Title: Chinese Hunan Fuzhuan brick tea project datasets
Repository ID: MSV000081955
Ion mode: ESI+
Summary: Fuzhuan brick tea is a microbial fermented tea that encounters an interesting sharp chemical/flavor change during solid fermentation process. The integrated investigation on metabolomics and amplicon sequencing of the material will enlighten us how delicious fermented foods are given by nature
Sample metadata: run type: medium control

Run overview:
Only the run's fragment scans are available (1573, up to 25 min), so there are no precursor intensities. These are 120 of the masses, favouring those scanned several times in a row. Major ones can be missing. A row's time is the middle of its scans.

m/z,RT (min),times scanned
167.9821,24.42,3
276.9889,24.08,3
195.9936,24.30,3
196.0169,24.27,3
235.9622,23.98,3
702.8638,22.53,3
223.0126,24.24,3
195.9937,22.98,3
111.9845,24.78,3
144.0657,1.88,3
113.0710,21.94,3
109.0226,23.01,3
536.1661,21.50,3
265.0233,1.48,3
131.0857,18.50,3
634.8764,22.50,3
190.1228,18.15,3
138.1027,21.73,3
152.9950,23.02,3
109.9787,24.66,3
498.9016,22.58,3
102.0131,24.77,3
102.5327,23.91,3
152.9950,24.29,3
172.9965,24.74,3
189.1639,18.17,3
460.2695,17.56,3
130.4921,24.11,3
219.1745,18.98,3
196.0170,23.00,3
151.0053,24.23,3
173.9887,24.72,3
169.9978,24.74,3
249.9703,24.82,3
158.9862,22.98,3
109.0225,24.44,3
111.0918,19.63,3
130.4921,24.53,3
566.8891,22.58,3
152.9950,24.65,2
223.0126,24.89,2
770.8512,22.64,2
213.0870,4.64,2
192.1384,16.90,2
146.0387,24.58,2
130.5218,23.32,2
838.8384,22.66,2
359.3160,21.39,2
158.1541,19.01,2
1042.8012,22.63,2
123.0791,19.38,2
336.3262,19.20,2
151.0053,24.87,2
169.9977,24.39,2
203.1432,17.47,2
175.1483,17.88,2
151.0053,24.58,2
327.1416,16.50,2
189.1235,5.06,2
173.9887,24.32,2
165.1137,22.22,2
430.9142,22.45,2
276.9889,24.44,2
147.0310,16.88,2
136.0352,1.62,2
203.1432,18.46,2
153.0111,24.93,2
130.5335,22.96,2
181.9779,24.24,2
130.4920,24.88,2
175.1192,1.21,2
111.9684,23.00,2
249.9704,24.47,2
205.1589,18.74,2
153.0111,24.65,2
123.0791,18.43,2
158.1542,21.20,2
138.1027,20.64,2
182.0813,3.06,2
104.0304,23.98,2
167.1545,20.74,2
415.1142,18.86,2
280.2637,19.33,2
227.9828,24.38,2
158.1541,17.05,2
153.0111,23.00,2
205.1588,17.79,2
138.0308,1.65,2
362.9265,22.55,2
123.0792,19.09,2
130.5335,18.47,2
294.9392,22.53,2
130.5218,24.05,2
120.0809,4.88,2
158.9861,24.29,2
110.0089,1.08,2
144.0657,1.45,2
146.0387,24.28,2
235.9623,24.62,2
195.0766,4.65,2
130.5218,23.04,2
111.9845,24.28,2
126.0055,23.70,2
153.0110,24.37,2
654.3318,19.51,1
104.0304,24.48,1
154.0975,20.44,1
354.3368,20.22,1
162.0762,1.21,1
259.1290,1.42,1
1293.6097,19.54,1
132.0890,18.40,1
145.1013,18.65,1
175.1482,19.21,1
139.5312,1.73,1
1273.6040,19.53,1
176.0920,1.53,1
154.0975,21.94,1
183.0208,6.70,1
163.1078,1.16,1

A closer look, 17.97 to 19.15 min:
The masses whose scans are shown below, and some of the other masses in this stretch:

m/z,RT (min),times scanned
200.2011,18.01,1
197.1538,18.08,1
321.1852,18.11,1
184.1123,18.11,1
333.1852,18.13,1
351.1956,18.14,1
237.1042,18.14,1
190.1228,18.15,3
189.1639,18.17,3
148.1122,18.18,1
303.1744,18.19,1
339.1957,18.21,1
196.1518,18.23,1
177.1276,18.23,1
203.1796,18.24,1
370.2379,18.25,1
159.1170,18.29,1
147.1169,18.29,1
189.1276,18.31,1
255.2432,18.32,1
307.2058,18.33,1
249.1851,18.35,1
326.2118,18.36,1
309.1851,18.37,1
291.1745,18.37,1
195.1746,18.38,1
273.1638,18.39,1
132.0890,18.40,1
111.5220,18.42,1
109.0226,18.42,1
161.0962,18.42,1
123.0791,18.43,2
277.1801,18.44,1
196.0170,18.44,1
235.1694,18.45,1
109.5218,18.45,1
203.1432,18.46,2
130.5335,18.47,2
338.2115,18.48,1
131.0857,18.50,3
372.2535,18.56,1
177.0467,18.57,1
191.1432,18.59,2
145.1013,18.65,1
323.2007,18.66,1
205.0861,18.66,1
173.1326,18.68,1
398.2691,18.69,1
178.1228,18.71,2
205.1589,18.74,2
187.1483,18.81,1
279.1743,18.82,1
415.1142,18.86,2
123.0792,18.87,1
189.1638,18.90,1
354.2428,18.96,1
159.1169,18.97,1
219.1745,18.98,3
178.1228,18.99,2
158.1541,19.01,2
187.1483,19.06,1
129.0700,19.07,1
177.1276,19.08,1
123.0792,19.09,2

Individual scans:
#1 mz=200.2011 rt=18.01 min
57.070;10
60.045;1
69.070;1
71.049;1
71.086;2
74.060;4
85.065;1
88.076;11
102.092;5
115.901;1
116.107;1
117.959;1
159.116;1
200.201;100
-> [M+H]+ of C12H25NO; probably Dodecanamide, CCCCCCCCCCCC(N)=O or a near isomer. Estimated probability 0.75.
Assigned peaks:
  57.070: C4H9+ (loss of C8H17NO)
  60.045: C2H6NO+ (loss of C10H20)
  69.070: C5H9+ (loss of C7H17NO)
  71.049: C4H7O+ (loss of C8H19N)
  71.086: C5H11+ (loss of C7H15NO)
  74.060: C3H8NO+ (loss of C9H18)
  85.065: C5H9O+ (loss of C7H17N)
  88.076: C4H10NO+ (loss of C8H16)
  102.092: C5H12NO+ (loss of C7H14)
  116.107: C6H14NO+ (loss of C6H12)
  200.201: C12H26NO+ precursor

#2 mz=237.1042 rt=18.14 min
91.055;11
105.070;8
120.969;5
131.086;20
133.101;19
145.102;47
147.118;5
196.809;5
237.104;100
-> Formula candidates: C13H18O2P+, score 0.17; C15H18K+, score 0.08. Small ions: 147.118 C11H15+, 145.102 C11H13+, 133.101 C10H13+, 131.086 C10H11+, 105.070 C8H9+, 91.055 C7H7+. Possible markers: 91.055 (benzyl or tropylium).

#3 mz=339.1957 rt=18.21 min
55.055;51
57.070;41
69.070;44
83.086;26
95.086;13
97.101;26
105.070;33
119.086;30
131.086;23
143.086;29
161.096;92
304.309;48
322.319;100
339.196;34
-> Tentative composition C22H27O3+. This spectrum alone may not be enough to confirm it. Estimated probability 0.68.
Assigned peaks:
  55.055: C4H7+
  57.070: C4H9+
  69.070: C5H9+
  83.086: C6H11+
  95.086: C7H11+
  97.101: C7H13+
  105.070: C8H9+
  119.086: C9H11+
  131.086: C10H11+
  143.086: C11H11+ (loss of C11H16O3)
  161.096: C11H13O+ (loss of C11H14O2)
  339.196: C22H27O3+ precursor

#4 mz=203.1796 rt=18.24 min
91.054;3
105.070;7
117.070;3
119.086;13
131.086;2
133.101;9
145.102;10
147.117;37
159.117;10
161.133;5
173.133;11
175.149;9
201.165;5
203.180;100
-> Tentatively 2,6-di-tert-butyl-4-methylphenol, Cc1cc(C(C)(C)C)c(O)c(C(C)(C)C)c1 (C15H24O, [M+H-H2O]+). Estimated probability 0.57.
Assigned peaks:
  91.054: C7H7+ (loss of C8H16)
  105.070: C8H9+ (loss of C7H14)
  117.070: C9H9+ (loss of C6H14)
  119.086: C9H11+ (loss of C6H12)
  131.086: C10H11+ (loss of C5H12)
  133.101: C10H13+ (loss of C5H10)
  145.102: C11H13+ (loss of C4H10)
  147.117: C11H15+ (loss of C4H8)
  159.117: C12H15+ (loss of C3H8)
  161.133: C12H17+ (loss of C3H6)
  173.133: C13H17+ (loss of C2H6)
  175.149: C13H19+ (loss of C2H4)
  203.180: C15H23+ precursor
Structure candidates for C15H24O [M+H-H2O]+, most likely first:
  2,6-di-tert-butyl-4-methylphenol, Cc1cc(C(C)(C)C)c(O)c(C(C)(C)C)c1, p=0.57
  something else, p=0.43

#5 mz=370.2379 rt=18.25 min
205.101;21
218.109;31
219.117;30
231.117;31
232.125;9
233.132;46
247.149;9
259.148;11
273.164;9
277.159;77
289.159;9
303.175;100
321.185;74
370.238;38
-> C23H32NO3+; most likely C23H28O3 as [M+NH4]+. No structure assigned. Estimated probability 0.84.
Assigned peaks:
  259.148: C20H19+
  273.164: C21H21+
  277.159: C20H21O+
  289.159: C21H21O+
  303.175: C22H23O+
  321.185: C22H25O2+
  370.238: C23H32NO3+ precursor

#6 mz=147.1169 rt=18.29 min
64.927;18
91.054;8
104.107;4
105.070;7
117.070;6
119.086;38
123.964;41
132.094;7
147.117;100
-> Composition C11H15+; not identified further. Estimated probability 0.98.
Assigned peaks:
  91.054: C7H7+ (loss of C4H8)
  105.070: C8H9+ (loss of C3H6)
  117.070: C9H9+ (loss of C2H6)
  119.086: C9H11+ (loss of C2H4)
  132.094: C10H12+•
  147.117: C11H15+ precursor
Structure candidates for C11H16O [M+H-H2O]+, most likely first:
  p-tert-Butylbenzyl alcohol, CC(C)(C)c1ccc(CO)cc1, p=0.19
  2-tert-butyl-4-methylidenecyclohexa-2,5-dien-1-ol, C=C1C=CC(O)C(C(C)(C)C)=C1, p=0.05
  something else, p=0.76

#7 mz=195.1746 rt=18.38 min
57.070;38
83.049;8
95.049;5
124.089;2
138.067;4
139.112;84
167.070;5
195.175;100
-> Composition C13H23O+; not identified further. Estimated probability 1.00.
Assigned peaks:
  57.070: C4H9+ (loss of C9H14O)
  83.049: C5H7O+ (loss of C8H16)
  95.049: C6H7O+ (loss of C7H16)
  139.112: C9H15O+ (loss of C4H8)
  195.175: C13H23O+ precursor

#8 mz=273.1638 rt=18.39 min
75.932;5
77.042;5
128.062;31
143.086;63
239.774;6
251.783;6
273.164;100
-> Tentative composition C21H21+. Estimated probability 0.71.
Assigned peaks:
  128.062: C10H8+•
  143.086: C11H11+ (loss of C10H10)
  273.164: C21H21+ precursor

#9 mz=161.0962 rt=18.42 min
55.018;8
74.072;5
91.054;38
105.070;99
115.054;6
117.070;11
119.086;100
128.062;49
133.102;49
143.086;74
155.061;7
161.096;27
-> Composition C11H13O+; not identified further. Estimated probability 1.00.
Assigned peaks:
  55.018: C3H3O+ (loss of C8H10)
  91.054: C7H7+ (loss of C4H6O)
  105.070: C8H9+ (loss of C3H4O)
  115.054: C9H7+ (loss of C2H6O)
  117.070: C9H9+ (loss of C2H4O)
  119.086: C9H11+ (loss of C2H2O)
  128.062: C10H8+•
  133.102: C10H13+ (loss of CO)
  143.086: C11H11+ (loss of H2O)
  161.096: C11H13O+ precursor

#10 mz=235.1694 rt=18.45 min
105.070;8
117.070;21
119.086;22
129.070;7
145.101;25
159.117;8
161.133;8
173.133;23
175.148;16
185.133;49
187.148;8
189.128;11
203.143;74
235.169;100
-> Composition C15H23O2+; not identified further. Estimated probability 1.00.
Assigned peaks:
  105.070: C8H9+ (loss of C7H14O2)
  117.070: C9H9+ (loss of C6H14O2)
  119.086: C9H11+ (loss of C6H12O2)
  129.070: C10H9+
  145.101: C11H13+ (loss of C4H10O2)
  159.117: C12H15+ (loss of C3H8O2)
  161.133: C12H17+ (loss of C3H6O2)
  173.133: C13H17+ (loss of C2H6O2)
  175.148: C13H19+ (loss of C2H4O2)
  185.133: C14H17+
  187.148: C14H19+ (loss of CH4O2)
  189.128: C13H17O+ (loss of C2H6O)
  203.143: C14H19O+ (loss of CH4O)
  235.169: C15H23O2+ precursor

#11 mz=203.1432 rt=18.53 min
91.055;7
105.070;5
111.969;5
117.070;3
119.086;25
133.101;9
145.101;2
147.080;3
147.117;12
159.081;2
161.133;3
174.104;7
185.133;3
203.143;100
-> Composition C14H19O+; not identified further. Estimated probability 1.00.
Assigned peaks:
  91.055: C7H7+ (loss of C7H12O)
  105.070: C8H9+ (loss of C6H10O)
  117.070: C9H9+ (loss of C5H10O)
  119.086: C9H11+ (loss of C5H8O)
  133.101: C10H13+ (loss of C4H6O)
  145.101: C11H13+ (loss of C3H6O)
  147.080: C10H11O+ (loss of C4H8)
  147.117: C11H15+ (loss of C3H4O)
  159.081: C11H11O+ (loss of C3H8)
  161.133: C12H17+ (loss of C2H2O)
  174.104: C12H14O+•
  185.133: C14H17+ (loss of H2O)
  203.143: C14H19O+ precursor

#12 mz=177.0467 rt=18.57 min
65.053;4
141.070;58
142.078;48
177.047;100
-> C11H10Cl+; most likely C11H9Cl as [M+H]+. No structure assigned. Estimated probability 0.93.
Assigned peaks:
  141.070: C11H9+ (loss of HCl)
  142.078: C11H10+•
  177.047: C11H10Cl+ precursor
Structure candidates for C11H9Cl [M+H]+, most likely first:
  1-chloro-2-methylnaphthalene, Cc1ccc2ccccc2c1Cl, p=0.35
  1-chloro-3-methylazulene, Cc1cc(Cl)c2cccccc1-2, p=0.12
  1-chloro-2-methylazulene, Cc1cc2cccccc-2c1Cl, p=0.08
  something else, p=0.45

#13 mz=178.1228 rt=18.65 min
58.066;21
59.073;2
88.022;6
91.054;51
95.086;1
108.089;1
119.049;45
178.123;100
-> Composition C11H16NO+; not identified further. Estimated probability 1.00.
Assigned peaks:
  58.066: C3H8N+ (loss of C8H8O)
  91.054: C7H7+ (loss of C4H9NO)
  119.049: C8H7O+ (loss of C3H9N)
  178.123: C11H16NO+ precursor
Structure candidates for C11H16NO [M]+, most likely first:
  trimethyl(phenacyl)azanium, C[N+](C)(C)CC(=O)c1ccccc1, p=0.32
  something else, p=0.68

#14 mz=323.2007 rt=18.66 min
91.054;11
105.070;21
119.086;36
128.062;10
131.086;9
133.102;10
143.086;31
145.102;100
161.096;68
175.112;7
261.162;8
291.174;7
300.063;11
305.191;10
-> Composition C22H27O2+; not identified further. Estimated probability 0.99.
Assigned peaks:
  91.054: C7H7+
  105.070: C8H9+
  119.086: C9H11+
  128.062: C10H8+•
  131.086: C10H11+ (loss of C12H16O2)
  133.102: C10H13+ (loss of C12H14O2)
  143.086: C11H11+ (loss of C11H16O2)
  145.102: C11H13+ (loss of C11H14O2)
  161.096: C11H13O+ (loss of C11H14O)
  175.112: C12H15O+ (loss of C10H12O)
  291.174: C21H23O+ (loss of CH4O)
  305.191: C22H25O+ (loss of H2O)

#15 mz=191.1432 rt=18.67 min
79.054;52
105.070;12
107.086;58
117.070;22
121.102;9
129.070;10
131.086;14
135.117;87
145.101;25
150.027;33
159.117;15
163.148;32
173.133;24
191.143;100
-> Composition C13H19O+; not identified further. Estimated probability 1.00.
Assigned peaks:
  79.054: C6H7+ (loss of C7H12O)
  105.070: C8H9+ (loss of C5H10O)
  107.086: C8H11+ (loss of C5H8O)
  117.070: C9H9+ (loss of C4H10O)
  121.102: C9H13+ (loss of C4H6O)
  129.070: C10H9+
  131.086: C10H11+ (loss of C3H8O)
  135.117: C10H15+ (loss of C3H4O)
  145.101: C11H13+ (loss of C2H6O)
  159.117: C12H15+ (loss of CH4O)
  163.148: C12H19+ (loss of CO)
  173.133: C13H17+ (loss of H2O)
  191.143: C13H19O+ precursor

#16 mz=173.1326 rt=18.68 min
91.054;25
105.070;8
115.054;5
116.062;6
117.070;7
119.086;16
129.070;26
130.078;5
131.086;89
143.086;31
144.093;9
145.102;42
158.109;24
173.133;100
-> Composition C13H17+; not identified further. Estimated probability 1.00.
Assigned peaks:
  91.054: C7H7+ (loss of C6H10)
  105.070: C8H9+ (loss of C5H8)
  115.054: C9H7+ (loss of C4H10)
  117.070: C9H9+ (loss of C4H8)
  119.086: C9H11+ (loss of C4H6)
  129.070: C10H9+ (loss of C3H8)
  131.086: C10H11+ (loss of C3H6)
  143.086: C11H11+ (loss of C2H6)
  144.093: C11H12+•
  145.102: C11H13+ (loss of C2H4)
  158.109: C12H14+•
  173.133: C13H17+ precursor

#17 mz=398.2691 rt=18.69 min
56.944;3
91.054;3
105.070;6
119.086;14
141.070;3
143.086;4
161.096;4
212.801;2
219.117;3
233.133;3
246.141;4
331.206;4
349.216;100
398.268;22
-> Composition C25H36NO3+; not identified further. Estimated probability 1.00.
Assigned peaks:
  105.070: C8H9+
  119.086: C9H11+
  161.096: C11H13O+
  349.216: C24H29O2+
  398.268: C25H36NO3+ precursor

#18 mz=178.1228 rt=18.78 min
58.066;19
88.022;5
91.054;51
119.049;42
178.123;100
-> Composition C11H16NO+; not identified further. Estimated probability 1.00.
Assigned peaks:
  58.066: C3H8N+ (loss of C8H8O)
  91.054: C7H7+ (loss of C4H9NO)
  119.049: C8H7O+ (loss of C3H9N)
  178.123: C11H16NO+ precursor
Structure candidates for C11H16NO [M]+, most likely first:
  (3-formylphenyl)methyl-trimethylazanium, C[N+](C)(C)Cc1cccc(C=O)c1, p=0.27
  (2-formylphenyl)methyl-trimethylazanium, C[N+](C)(C)Cc1ccccc1C=O, p=0.27
  trimethyl(phenacyl)azanium, C[N+](C)(C)CC(=O)c1ccccc1, p=0.16
  (4-formylphenyl)methyl-trimethylazanium, C[N+](C)(C)Cc1ccc(C=O)cc1, p=0.04
  something else, p=0.26

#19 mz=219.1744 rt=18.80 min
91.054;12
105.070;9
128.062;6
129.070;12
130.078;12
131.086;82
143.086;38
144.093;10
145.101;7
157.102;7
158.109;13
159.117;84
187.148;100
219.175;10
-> Composition C15H23O+; not identified further. Estimated probability 1.00.
Assigned peaks:
  91.054: C7H7+ (loss of C8H16O)
  105.070: C8H9+ (loss of C7H14O)
  130.078: C10H10+•
  131.086: C10H11+ (loss of C5H12O)
  144.093: C11H12+•
  145.101: C11H13+ (loss of C4H10O)
  157.102: C12H13+
  158.109: C12H14+•
  159.117: C12H15+ (loss of C3H8O)
  187.148: C14H19+ (loss of CH4O)
  219.175: C15H23O+ precursor

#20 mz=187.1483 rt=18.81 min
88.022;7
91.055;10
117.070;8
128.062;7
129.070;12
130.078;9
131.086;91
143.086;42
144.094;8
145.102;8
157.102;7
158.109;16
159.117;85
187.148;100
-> Composition C14H19+; not identified further. Estimated probability 0.99.
Assigned peaks:
  91.055: C7H7+ (loss of C7H12)
  117.070: C9H9+ (loss of C5H10)
  129.070: C10H9+ (loss of C4H10)
  131.086: C10H11+ (loss of C4H8)
  143.086: C11H11+ (loss of C3H8)
  145.102: C11H13+ (loss of C3H6)
  157.102: C12H13+ (loss of C2H6)
  158.109: C12H14+•
  159.117: C12H15+ (loss of C2H4)
  187.148: C14H19+ precursor

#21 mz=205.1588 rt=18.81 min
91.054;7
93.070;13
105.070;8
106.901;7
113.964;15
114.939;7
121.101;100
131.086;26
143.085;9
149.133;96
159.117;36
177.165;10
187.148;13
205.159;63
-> Composition C14H21O+; not identified further. Estimated probability 1.00.
Assigned peaks:
  91.054: C7H7+ (loss of C7H14O)
  93.070: C7H9+ (loss of C7H12O)
  105.070: C8H9+ (loss of C6H12O)
  121.101: C9H13+ (loss of C5H8O)
  131.086: C10H11+ (loss of C4H10O)
  143.085: C11H11+
  149.133: C11H17+ (loss of C3H4O)
  159.117: C12H15+ (loss of C2H6O)
  187.148: C14H19+ (loss of H2O)
  205.159: C14H21O+ precursor

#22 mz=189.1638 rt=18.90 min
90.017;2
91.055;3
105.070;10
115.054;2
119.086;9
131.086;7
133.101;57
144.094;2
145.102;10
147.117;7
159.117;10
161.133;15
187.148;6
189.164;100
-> Composition C14H21+; not identified further. Estimated probability 1.00.
Assigned peaks:
  91.055: C7H7+ (loss of C7H14)
  105.070: C8H9+ (loss of C6H12)
  119.086: C9H11+ (loss of C5H10)
  131.086: C10H11+ (loss of C4H10)
  133.101: C10H13+ (loss of C4H8)
  145.102: C11H13+ (loss of C3H8)
  147.117: C11H15+ (loss of C3H6)
  159.117: C12H15+ (loss of C2H6)
  161.133: C12H17+ (loss of C2H4)
  189.164: C14H21+ precursor
Structure candidates for C14H22O [M+H-H2O]+, most likely first:
  2,6-Di-tert-butylphenol, CC(C)(C)c1cccc(C(C)(C)C)c1O, p=0.23
  something else, p=0.77

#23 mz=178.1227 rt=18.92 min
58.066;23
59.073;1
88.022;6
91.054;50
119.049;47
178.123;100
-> Composition C11H16NO+; not identified further. Estimated probability 1.00.
Assigned peaks:
  58.066: C3H8N+ (loss of C8H8O)
  91.054: C7H7+ (loss of C4H9NO)
  119.049: C8H7O+ (loss of C3H9N)
  178.123: C11H16NO+ precursor
Structure candidates for C11H16NO [M]+, most likely first:
  (3-formylphenyl)methyl-trimethylazanium, C[N+](C)(C)Cc1cccc(C=O)c1, p=0.27
  (2-formylphenyl)methyl-trimethylazanium, C[N+](C)(C)Cc1ccccc1C=O, p=0.27
  trimethyl(phenacyl)azanium, C[N+](C)(C)CC(=O)c1ccccc1, p=0.16
  (4-formylphenyl)methyl-trimethylazanium, C[N+](C)(C)Cc1ccc(C=O)cc1, p=0.04
  something else, p=0.26

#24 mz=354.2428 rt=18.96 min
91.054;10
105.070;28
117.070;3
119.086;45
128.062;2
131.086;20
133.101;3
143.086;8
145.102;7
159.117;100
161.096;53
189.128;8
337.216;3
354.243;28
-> C23H32NO2+; most likely C23H28O2 as [M+NH4]+. No structure assigned. Estimated probability 0.72.
Assigned peaks:
  91.054: C7H7+
  105.070: C8H9+
  119.086: C9H11+
  131.086: C10H11+
  143.086: C11H11+
  145.102: C11H13+
  159.117: C12H15+ (loss of C11H17NO2)
  161.096: C11H13O+ (loss of C12H19NO)
  189.128: C13H17O+ (loss of C10H15NO)
  354.243: C23H32NO2+ precursor

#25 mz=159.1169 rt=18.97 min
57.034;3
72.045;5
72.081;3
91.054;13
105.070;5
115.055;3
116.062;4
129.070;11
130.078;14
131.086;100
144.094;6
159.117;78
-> Composition C12H15+; not identified further. Estimated probability 0.99.
Assigned peaks:
  91.054: C7H7+ (loss of C5H8)
  105.070: C8H9+ (loss of C4H6)
  129.070: C10H9+ (loss of C2H6)
  130.078: C10H10+•
  131.086: C10H11+ (loss of C2H4)
  159.117: C12H15+ precursor

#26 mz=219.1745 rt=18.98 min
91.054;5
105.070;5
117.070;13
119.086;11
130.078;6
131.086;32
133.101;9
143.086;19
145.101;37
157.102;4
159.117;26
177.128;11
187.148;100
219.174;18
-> Composition C15H23O+; not identified further. Estimated probability 1.00.
Assigned peaks:
  91.054: C7H7+ (loss of C8H16O)
  105.070: C8H9+ (loss of C7H14O)
  117.070: C9H9+ (loss of C6H14O)
  119.086: C9H11+ (loss of C6H12O)
  131.086: C10H11+ (loss of C5H12O)
  133.101: C10H13+ (loss of C5H10O)
  145.101: C11H13+ (loss of C4H10O)
  157.102: C12H13+
  159.117: C12H15+ (loss of C3H8O)
  177.128: C12H17O+ (loss of C3H6)
  187.148: C14H19+ (loss of CH4O)
  219.174: C15H23O+ precursor

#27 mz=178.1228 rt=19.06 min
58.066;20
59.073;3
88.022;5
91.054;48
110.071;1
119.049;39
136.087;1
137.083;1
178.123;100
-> Composition C11H16NO+; not identified further. Estimated probability 1.00.
Assigned peaks:
  58.066: C3H8N+ (loss of C8H8O)
  91.054: C7H7+ (loss of C4H9NO)
  119.049: C8H7O+ (loss of C3H9N)
  178.123: C11H16NO+ precursor
Structure candidates for C11H16NO [M]+, most likely first:
  trimethyl(phenacyl)azanium, C[N+](C)(C)CC(=O)c1ccccc1, p=0.45
  (4-formylphenyl)methyl-trimethylazanium, C[N+](C)(C)Cc1ccc(C=O)cc1, p=0.07
  trimethyl-(2-oxo-1-phenylethyl)azanium, C[N+](C)(C)C(C=O)c1ccccc1, p=0.04
  something else, p=0.44

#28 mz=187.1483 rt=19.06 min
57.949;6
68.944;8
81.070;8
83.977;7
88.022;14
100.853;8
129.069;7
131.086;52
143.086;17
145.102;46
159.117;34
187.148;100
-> Composition C14H19+; not identified further. Estimated probability 1.00.
Assigned peaks:
  81.070: C6H9+ (loss of C8H10)
  129.069: C10H9+ (loss of C4H10)
  131.086: C10H11+ (loss of C4H8)
  143.086: C11H11+ (loss of C3H8)
  145.102: C11H13+ (loss of C3H6)
  159.117: C12H15+ (loss of C2H4)
  187.148: C14H19+ precursor

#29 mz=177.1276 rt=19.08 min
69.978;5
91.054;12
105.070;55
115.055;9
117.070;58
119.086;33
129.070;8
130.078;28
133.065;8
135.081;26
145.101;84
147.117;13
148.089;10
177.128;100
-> Composition C12H17O+; not identified further. Estimated probability 1.00.
Assigned peaks:
  91.054: C7H7+ (loss of C5H10O)
  105.070: C8H9+ (loss of C4H8O)
  115.055: C9H7+
  117.070: C9H9+ (loss of C3H8O)
  119.086: C9H11+ (loss of C3H6O)
  129.070: C10H9+
  130.078: C10H10+•
  133.065: C9H9O+ (loss of C3H8)
  135.081: C9H11O+ (loss of C3H6)
  145.101: C11H13+ (loss of CH4O)
  147.117: C11H15+ (loss of CH2O)
  148.089: C10H12O+•
  177.128: C12H17O+ precursor

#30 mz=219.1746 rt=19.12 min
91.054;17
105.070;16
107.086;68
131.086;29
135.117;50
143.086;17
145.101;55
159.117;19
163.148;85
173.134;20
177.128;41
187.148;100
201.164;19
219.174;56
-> Composition C15H23O+; not identified further. Estimated probability 1.00.
Assigned peaks:
  91.054: C7H7+ (loss of C8H16O)
  105.070: C8H9+ (loss of C7H14O)
  107.086: C8H11+ (loss of C7H12O)
  131.086: C10H11+ (loss of C5H12O)
  135.117: C10H15+ (loss of C5H8O)
  145.101: C11H13+ (loss of C4H10O)
  159.117: C12H15+ (loss of C3H8O)
  163.148: C12H19+ (loss of C3H4O)
  173.134: C13H17+ (loss of C2H6O)
  177.128: C12H17O+ (loss of C3H6)
  187.148: C14H19+ (loss of CH4O)
  201.164: C15H21+ (loss of H2O)
  219.174: C15H23O+ precursor

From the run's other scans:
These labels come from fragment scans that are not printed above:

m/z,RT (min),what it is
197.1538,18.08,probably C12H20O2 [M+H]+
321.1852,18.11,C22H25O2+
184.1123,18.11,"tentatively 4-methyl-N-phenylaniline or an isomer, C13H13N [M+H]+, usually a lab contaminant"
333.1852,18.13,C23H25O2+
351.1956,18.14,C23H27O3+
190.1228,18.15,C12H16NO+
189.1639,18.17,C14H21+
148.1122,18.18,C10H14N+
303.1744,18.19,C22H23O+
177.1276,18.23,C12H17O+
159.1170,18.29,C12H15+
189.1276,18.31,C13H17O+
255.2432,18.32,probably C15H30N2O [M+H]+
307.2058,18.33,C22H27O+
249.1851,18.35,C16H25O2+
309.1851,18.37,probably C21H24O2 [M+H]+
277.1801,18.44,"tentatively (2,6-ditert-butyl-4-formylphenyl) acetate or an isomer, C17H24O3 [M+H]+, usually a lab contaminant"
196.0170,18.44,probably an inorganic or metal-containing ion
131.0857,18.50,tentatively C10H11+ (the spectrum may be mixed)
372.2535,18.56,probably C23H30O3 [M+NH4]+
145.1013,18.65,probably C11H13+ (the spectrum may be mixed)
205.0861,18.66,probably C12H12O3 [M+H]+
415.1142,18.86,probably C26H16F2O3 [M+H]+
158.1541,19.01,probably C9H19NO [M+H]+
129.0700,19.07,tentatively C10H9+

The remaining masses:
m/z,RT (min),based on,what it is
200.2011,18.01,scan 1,"likely Dodecanamide or an isomer, C12H25NO [M+H]+, usually a lab contaminant"
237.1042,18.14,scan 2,unassigned
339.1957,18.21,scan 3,tentatively C22H27O3+
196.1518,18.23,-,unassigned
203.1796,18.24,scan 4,"tentatively 2,6-di-tert-butyl-4-methylphenol, C15H24O [M+H-H2O]+, usually a lab contaminant"
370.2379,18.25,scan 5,probably C23H28O3 [M+NH4]+
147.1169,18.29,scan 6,C11H15+
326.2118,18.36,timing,probably [M+NH4]+ of the molecule that gives 309.1851 (C21H24O2)
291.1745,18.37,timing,probably [M+H-H2O]+ of the molecule that gives 309.1851 (C21H24O2)
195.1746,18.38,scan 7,C13H23O+
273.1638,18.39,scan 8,tentatively C21H21+
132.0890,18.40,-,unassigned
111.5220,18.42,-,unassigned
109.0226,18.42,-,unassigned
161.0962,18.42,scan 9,C11H13O+
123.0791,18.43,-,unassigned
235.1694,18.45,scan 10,C15H23O2+
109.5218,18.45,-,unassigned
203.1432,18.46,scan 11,C14H19O+
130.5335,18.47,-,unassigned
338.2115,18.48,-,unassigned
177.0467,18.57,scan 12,probably C11H9Cl [M+H]+
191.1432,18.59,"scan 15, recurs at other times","C13H19O+ (perhaps background, or a peak's tail)"
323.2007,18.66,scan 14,C22H27O2+
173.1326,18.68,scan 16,C13H17+
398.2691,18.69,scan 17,C25H36NO3+
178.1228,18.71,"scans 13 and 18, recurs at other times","C11H16NO+ (perhaps background, or a peak's tail)"
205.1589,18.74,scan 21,C14H21O+
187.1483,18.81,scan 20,C14H19+
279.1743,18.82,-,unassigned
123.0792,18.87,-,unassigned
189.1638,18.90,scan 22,C14H21+
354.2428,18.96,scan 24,probably C23H28O2 [M+NH4]+
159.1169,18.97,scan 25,C12H15+
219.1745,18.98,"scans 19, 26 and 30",C15H23O+
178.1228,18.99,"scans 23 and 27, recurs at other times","C11H16NO+ (perhaps background, or a peak's tail)"
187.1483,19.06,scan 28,C14H19+
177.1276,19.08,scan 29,C12H17O+
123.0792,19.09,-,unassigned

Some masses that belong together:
- At 18.37 min, 3 masses probably come from one molecule, C21H24O2: 309.1851 [M+H]+, 326.2118 [M+NH4]+ and 291.1745 [M+H-H2O]+.